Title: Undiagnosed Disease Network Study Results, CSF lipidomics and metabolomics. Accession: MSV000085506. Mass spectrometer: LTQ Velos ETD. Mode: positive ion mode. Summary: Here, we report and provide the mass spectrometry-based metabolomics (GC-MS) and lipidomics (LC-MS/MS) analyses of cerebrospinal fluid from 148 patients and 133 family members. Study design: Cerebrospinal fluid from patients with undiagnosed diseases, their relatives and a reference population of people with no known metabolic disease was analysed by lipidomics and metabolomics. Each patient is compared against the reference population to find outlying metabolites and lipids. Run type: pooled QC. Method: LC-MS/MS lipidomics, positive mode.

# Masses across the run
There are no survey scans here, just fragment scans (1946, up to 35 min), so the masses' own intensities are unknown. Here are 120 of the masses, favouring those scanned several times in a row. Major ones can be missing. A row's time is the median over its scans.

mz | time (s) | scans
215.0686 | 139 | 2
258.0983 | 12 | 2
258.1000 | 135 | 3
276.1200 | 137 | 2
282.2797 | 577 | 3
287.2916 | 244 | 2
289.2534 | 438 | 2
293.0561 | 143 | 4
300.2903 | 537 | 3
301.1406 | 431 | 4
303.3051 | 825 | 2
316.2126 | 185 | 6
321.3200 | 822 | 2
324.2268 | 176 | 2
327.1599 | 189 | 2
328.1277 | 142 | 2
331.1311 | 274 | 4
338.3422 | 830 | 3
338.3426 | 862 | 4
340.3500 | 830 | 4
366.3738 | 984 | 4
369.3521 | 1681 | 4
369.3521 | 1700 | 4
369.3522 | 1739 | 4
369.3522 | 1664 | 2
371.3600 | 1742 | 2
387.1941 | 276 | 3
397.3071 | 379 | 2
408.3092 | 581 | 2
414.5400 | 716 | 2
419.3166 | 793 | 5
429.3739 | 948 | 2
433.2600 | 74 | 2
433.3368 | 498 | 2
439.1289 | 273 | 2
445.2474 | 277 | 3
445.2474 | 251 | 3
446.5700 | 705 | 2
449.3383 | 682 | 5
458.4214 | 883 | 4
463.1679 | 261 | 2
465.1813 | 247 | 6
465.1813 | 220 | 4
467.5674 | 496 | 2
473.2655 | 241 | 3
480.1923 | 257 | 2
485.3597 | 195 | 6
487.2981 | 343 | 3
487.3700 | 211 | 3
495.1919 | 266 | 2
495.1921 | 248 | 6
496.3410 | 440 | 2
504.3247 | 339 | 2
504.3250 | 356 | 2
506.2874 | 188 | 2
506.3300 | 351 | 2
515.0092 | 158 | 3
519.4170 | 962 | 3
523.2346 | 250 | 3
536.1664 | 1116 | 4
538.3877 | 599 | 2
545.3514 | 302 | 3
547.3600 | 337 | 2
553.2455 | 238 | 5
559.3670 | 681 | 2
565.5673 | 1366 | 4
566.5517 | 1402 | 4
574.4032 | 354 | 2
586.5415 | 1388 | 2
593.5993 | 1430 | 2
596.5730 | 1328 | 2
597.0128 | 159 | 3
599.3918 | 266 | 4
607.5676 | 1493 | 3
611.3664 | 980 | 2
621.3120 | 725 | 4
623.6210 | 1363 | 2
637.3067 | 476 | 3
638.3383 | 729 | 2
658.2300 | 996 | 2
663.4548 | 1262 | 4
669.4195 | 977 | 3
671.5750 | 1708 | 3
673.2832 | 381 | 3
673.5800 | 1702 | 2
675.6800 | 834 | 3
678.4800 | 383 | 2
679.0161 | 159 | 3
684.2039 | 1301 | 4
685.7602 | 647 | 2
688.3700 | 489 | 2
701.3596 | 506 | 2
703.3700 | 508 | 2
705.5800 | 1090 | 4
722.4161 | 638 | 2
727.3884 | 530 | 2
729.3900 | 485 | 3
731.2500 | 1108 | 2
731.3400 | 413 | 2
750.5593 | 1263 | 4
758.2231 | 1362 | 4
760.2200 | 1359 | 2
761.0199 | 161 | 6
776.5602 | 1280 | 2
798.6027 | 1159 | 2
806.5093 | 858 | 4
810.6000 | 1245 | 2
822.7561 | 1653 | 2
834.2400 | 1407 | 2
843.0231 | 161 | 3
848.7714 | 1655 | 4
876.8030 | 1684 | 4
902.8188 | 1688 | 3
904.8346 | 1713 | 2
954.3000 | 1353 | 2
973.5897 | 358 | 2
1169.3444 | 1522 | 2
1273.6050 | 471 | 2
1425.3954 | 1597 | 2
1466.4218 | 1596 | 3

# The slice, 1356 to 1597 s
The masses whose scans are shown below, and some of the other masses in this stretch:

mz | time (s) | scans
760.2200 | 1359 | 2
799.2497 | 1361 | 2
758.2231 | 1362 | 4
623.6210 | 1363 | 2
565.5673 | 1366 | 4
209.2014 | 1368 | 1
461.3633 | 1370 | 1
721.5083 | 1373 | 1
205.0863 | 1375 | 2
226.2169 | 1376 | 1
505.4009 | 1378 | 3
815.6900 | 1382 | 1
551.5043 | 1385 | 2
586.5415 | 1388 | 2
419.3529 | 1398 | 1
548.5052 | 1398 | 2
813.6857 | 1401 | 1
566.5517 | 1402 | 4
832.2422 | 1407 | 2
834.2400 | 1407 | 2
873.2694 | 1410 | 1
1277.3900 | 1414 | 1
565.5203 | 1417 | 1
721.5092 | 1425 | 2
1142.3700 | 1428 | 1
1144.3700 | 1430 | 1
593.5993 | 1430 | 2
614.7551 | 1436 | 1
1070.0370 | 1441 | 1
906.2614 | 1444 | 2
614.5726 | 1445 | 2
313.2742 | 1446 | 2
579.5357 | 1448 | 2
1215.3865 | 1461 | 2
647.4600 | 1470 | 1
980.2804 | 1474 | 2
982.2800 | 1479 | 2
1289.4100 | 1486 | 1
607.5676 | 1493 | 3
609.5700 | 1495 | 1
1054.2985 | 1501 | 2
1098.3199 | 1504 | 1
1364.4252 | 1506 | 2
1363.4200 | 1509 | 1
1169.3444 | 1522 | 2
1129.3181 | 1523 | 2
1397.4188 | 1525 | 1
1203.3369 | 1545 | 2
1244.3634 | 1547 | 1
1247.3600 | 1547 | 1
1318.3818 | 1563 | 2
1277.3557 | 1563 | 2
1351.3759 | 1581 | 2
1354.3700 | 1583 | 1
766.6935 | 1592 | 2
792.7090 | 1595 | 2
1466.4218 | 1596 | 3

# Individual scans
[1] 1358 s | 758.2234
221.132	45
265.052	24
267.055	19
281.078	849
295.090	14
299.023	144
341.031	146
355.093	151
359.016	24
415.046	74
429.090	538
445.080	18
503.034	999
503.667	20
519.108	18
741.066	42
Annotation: Likely siloxane background ion. This scan alone may not settle the call. (p = 0.93)

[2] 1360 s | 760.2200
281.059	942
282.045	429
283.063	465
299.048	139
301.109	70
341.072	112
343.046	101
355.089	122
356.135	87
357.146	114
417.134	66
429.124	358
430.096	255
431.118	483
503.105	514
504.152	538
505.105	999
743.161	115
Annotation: Likely siloxane background ion. This scan alone may not settle the call. (p = 0.93)

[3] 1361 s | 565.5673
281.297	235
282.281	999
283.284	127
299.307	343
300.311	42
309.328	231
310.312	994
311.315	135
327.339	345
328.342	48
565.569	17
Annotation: [M+H]+ of C36H72N2O2; probably N-[2-(hexadecanoylamino)ethyl]octadecanamide, CCCCCCCCCCCCCCCCCC(=O)NCCNC(=O)CCCCCCCCCCCCCCC or a near isomer. (p = 0.73). Likely class: Fatty Acyls.
Peak assignments:
- 565.569 precursor
- 327.339 C20H43N2O+
- 310.312 C20H40NO+
- 309.328 C20H41N2+
- 299.307 C18H39N2O+
- 282.281 C18H36NO+
- 281.297 C18H37N2+

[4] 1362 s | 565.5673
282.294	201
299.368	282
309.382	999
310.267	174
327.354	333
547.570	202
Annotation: Ion formula probably C36H73N2O2+. This scan alone may not settle the call. Some main peaks are unassigned, so the spectrum may be mixed.

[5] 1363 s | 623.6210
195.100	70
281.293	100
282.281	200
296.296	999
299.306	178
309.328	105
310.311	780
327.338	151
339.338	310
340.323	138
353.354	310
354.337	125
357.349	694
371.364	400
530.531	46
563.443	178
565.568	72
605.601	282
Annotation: Likely inorganic or metal-containing ion. This scan alone may not settle the call. (p = 0.78)

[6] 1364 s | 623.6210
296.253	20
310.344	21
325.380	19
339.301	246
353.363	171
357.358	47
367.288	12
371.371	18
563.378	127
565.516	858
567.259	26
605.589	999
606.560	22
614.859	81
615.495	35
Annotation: Likely inorganic or metal-containing ion. (p = 0.80)

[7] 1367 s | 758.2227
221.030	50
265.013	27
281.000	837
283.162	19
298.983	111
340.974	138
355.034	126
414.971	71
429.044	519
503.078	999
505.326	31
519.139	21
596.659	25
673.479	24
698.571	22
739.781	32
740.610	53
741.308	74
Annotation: Likely siloxane background ion. This scan alone may not settle the call. (p = 0.93)

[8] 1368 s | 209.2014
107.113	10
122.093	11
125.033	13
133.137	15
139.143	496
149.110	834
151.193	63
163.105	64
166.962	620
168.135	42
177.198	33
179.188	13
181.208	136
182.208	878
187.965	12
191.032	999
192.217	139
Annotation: Composition C13H25N2+; not identified further. This scan alone may not settle the call. Some main peaks are unassigned, so the spectrum may be mixed.

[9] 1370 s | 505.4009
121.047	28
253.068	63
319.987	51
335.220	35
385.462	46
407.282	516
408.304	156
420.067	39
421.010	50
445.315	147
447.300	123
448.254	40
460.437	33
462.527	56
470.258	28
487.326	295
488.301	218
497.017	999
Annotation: Ion formula probably C30H53N2O4+. This scan alone may not settle the call. Some main peaks are unassigned, so the spectrum may be mixed.

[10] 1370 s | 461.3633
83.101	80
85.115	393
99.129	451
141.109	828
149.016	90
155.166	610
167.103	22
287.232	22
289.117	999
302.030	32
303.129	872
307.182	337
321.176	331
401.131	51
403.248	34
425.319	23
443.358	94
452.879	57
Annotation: Composition C29H49O4+; not identified further. This scan alone may not settle the call. Some main peaks are unassigned, so the spectrum may be mixed.

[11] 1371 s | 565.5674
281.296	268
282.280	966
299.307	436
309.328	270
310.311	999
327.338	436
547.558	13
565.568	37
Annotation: [M+H]+ of C36H72N2O2; probably N-[2-(hexadecanoylamino)ethyl]octadecanamide, CCCCCCCCCCCCCCCCCC(=O)NCCNC(=O)CCCCCCCCCCCCCCC or a near isomer. (p = 0.73). Likely class: Fatty Acyls.
Peak assignments:
- 565.568 precursor
- 327.338 C20H43N2O+
- 310.311 C20H40NO+
- 309.328 C20H41N2+
- 299.307 C18H39N2O+
- 282.280 C18H36NO+
- 281.296 C18H37N2+

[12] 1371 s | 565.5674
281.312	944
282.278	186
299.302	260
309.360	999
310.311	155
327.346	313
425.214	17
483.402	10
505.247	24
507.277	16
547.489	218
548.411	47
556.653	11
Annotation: Composition C36H73N2O2+; not identified further. This scan alone may not settle the call. Some main peaks are unassigned, so the spectrum may be mixed.

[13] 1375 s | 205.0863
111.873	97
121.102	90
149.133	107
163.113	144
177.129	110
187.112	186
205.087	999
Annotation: Ion formula probably C12H13O3+. This scan alone may not settle the call.

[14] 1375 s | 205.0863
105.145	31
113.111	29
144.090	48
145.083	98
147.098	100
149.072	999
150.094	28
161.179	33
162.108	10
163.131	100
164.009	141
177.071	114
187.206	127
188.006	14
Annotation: Ion formula probably C12H13O3+. This scan alone may not settle the call. Some main peaks are unassigned, so the spectrum may be mixed.

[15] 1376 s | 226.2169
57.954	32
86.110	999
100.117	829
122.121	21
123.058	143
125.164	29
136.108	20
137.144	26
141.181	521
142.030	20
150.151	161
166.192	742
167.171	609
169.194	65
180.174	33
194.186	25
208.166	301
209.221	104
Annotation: Ion formula probably C14H28NO+. Some main peaks are unassigned, so the spectrum may be mixed.

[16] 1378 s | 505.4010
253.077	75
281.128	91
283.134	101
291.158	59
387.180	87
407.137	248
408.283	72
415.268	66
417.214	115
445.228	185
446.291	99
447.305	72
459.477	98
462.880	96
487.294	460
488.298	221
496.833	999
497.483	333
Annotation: Ion formula probably C30H53N2O4+. This scan alone may not settle the call.

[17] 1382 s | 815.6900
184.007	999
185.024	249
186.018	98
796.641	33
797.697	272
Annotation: A weak lead: SM 42:2;O2, C47H93N2O6P, [M+H]+. What was isolated is the M+2 isotope of that ion. (p = 0.51)

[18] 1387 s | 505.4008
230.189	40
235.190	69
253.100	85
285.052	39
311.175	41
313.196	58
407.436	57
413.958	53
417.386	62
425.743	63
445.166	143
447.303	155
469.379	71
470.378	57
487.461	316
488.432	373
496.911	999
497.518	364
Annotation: Ion formula probably C30H53N2O4+. This scan alone may not settle the call. Some main peaks are unassigned, so the spectrum may be mixed.

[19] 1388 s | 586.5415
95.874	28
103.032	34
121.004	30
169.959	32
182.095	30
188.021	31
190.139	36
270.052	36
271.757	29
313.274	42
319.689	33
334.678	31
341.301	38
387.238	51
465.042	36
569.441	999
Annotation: Ion formula probably C35H72NO5+. Some main peaks are unassigned, so the spectrum may be mixed.

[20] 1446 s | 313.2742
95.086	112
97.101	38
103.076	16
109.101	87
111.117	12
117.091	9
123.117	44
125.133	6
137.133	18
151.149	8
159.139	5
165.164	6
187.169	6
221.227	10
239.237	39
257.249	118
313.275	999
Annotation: Composition C19H37O3+; not identified further. (p = 1.00). Likely class: Glycerolipids.
Peak assignments:
- 313.275 precursor
- 257.249 C16H33O2+ (C3H4O lost)
- 239.237 C16H31O+ (C3H6O2 lost)
- 221.227 C16H29+ (C3H8O3 lost)
- 187.169 C11H23O2+
- 165.164 C12H21+
- 159.139 C9H19O2+
- 151.149 C11H19+
- 137.133 C10H17+
- 125.133 C9H17+
- 123.117 C9H15+
- 117.091 C6H13O2+
- 111.117 C8H15+
- 109.101 C8H13+
- 103.076 C5H11O2+
- 97.101 C7H13+
- 95.086 C7H11+

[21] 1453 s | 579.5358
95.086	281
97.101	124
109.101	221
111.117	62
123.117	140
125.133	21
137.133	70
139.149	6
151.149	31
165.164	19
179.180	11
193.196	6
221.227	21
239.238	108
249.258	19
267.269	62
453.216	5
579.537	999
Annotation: Composition C37H71O4+; not identified further. (p = 1.00). Likely class: Glycerolipids.
Peak assignments:
- 579.537 precursor
- 267.269 C18H35O+
- 249.258 C18H33+
- 239.238 C16H31O+
- 221.227 C16H29+
- 165.164 C12H21+
- 151.149 C11H19+
- 137.133 C10H17+
- 125.133 C9H17+
- 123.117 C9H15+
- 111.117 C8H15+
- 109.101 C8H13+
- 97.101 C7H13+
- 95.086 C7H11+

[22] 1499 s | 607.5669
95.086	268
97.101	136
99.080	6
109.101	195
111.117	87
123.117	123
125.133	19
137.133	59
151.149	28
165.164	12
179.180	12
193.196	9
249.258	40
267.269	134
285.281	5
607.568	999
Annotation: Composition C39H75O4+; not identified further. (p = 1.00). Likely class: Glycerolipids.
Peak assignments:
- 607.568 precursor
- 267.269 C18H35O+
- 249.258 C18H33+
- 179.180 C13H23+
- 165.164 C12H21+
- 151.149 C11H19+
- 137.133 C10H17+
- 125.133 C9H17+
- 123.117 C9H15+
- 111.117 C8H15+
- 109.101 C8H13+
- 97.101 C7H13+
- 95.086 C7H11+

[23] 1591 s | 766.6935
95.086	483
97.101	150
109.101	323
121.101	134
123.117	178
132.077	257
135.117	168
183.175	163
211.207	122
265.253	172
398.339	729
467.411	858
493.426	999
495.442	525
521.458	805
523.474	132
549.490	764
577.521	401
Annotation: Lipid: TG 44:1 (C47H88O6, [M+NH4]+).
Peak assignments:
- 577.521 C37H69O4+
- 549.490 C35H65O4+
- 523.474 C33H63O4+
- 521.458 C33H61O4+
- 495.442 C31H59O4+
- 493.426 C31H57O4+
- 467.411 C29H55O4+
- 265.253 C18H33O+
- 211.207 C14H27O+
- 183.175 C12H23O+
- 135.117 C10H15+
- 123.117 C9H15+
- 121.101 C9H13+
- 109.101 C8H13+
- 97.101 C7H13+
- 95.086 C7H11+

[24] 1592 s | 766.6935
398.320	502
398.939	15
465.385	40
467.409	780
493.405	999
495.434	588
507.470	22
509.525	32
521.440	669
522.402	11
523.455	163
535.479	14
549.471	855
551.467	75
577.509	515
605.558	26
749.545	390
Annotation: Composition C47H92NO6+; not identified further.

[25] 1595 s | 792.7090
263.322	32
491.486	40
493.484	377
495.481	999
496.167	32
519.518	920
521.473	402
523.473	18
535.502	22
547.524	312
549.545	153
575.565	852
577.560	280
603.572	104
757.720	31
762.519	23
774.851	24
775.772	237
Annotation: Ion formula probably C49H94NO6+.

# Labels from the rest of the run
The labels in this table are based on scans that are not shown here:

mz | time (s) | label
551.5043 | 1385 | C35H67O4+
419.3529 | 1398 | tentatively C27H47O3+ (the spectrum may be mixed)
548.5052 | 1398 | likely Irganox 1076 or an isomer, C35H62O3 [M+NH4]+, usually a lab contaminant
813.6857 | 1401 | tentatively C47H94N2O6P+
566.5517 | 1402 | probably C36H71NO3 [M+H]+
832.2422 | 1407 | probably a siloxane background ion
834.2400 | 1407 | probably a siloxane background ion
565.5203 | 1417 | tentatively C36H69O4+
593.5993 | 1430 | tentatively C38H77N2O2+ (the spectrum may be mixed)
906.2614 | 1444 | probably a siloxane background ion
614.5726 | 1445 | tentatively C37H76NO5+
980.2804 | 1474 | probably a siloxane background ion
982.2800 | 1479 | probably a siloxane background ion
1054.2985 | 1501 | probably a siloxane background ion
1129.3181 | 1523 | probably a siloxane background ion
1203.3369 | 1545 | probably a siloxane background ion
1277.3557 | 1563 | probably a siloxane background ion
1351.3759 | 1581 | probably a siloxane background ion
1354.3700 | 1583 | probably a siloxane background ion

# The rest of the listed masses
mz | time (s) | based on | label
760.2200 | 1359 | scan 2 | probably a siloxane background ion
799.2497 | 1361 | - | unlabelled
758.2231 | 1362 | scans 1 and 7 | probably a siloxane background ion
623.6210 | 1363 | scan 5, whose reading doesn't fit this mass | unlabelled
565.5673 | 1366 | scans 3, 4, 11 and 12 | likely N-[2-(hexadecanoylamino)ethyl]octadecanamide or an isomer, C36H72N2O2 [M+H]+, usually a lab contaminant
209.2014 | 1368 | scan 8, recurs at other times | probably C13H25N2+ (the spectrum may be mixed) (perhaps background, or a peak's tail)
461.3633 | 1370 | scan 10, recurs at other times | probably C29H49O4+ (the spectrum may be mixed) (perhaps background, or a peak's tail)
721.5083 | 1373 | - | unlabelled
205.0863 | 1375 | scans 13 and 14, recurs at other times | tentatively C12H13O3+ (perhaps background, or a peak's tail)
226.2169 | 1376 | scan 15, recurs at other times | tentatively C14H28NO+ (the spectrum may be mixed) (perhaps background, or a peak's tail)
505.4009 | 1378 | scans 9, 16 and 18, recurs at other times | tentatively C30H53N2O4+ (the spectrum may be mixed) (perhaps background, or a peak's tail)
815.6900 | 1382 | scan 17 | perhaps an isotope peak of C47H94N2O6P+
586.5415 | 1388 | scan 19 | tentatively C35H72NO5+ (the spectrum may be mixed)
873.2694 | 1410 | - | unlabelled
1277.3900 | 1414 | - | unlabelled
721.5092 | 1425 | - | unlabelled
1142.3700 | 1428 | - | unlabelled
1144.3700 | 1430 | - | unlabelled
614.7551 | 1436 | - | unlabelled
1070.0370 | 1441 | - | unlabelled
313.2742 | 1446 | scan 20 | C19H37O3+
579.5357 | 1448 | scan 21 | C37H71O4+
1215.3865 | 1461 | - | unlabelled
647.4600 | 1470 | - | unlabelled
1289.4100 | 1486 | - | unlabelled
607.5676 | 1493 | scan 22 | C39H75O4+
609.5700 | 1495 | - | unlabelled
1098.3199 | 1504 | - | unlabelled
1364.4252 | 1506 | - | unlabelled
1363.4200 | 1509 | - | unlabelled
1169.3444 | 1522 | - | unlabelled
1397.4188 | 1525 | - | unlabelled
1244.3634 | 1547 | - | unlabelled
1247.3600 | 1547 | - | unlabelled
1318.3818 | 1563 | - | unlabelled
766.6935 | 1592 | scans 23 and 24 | TG 44:1, C47H88O6 [M+NH4]+
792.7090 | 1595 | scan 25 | tentatively C49H94NO6+
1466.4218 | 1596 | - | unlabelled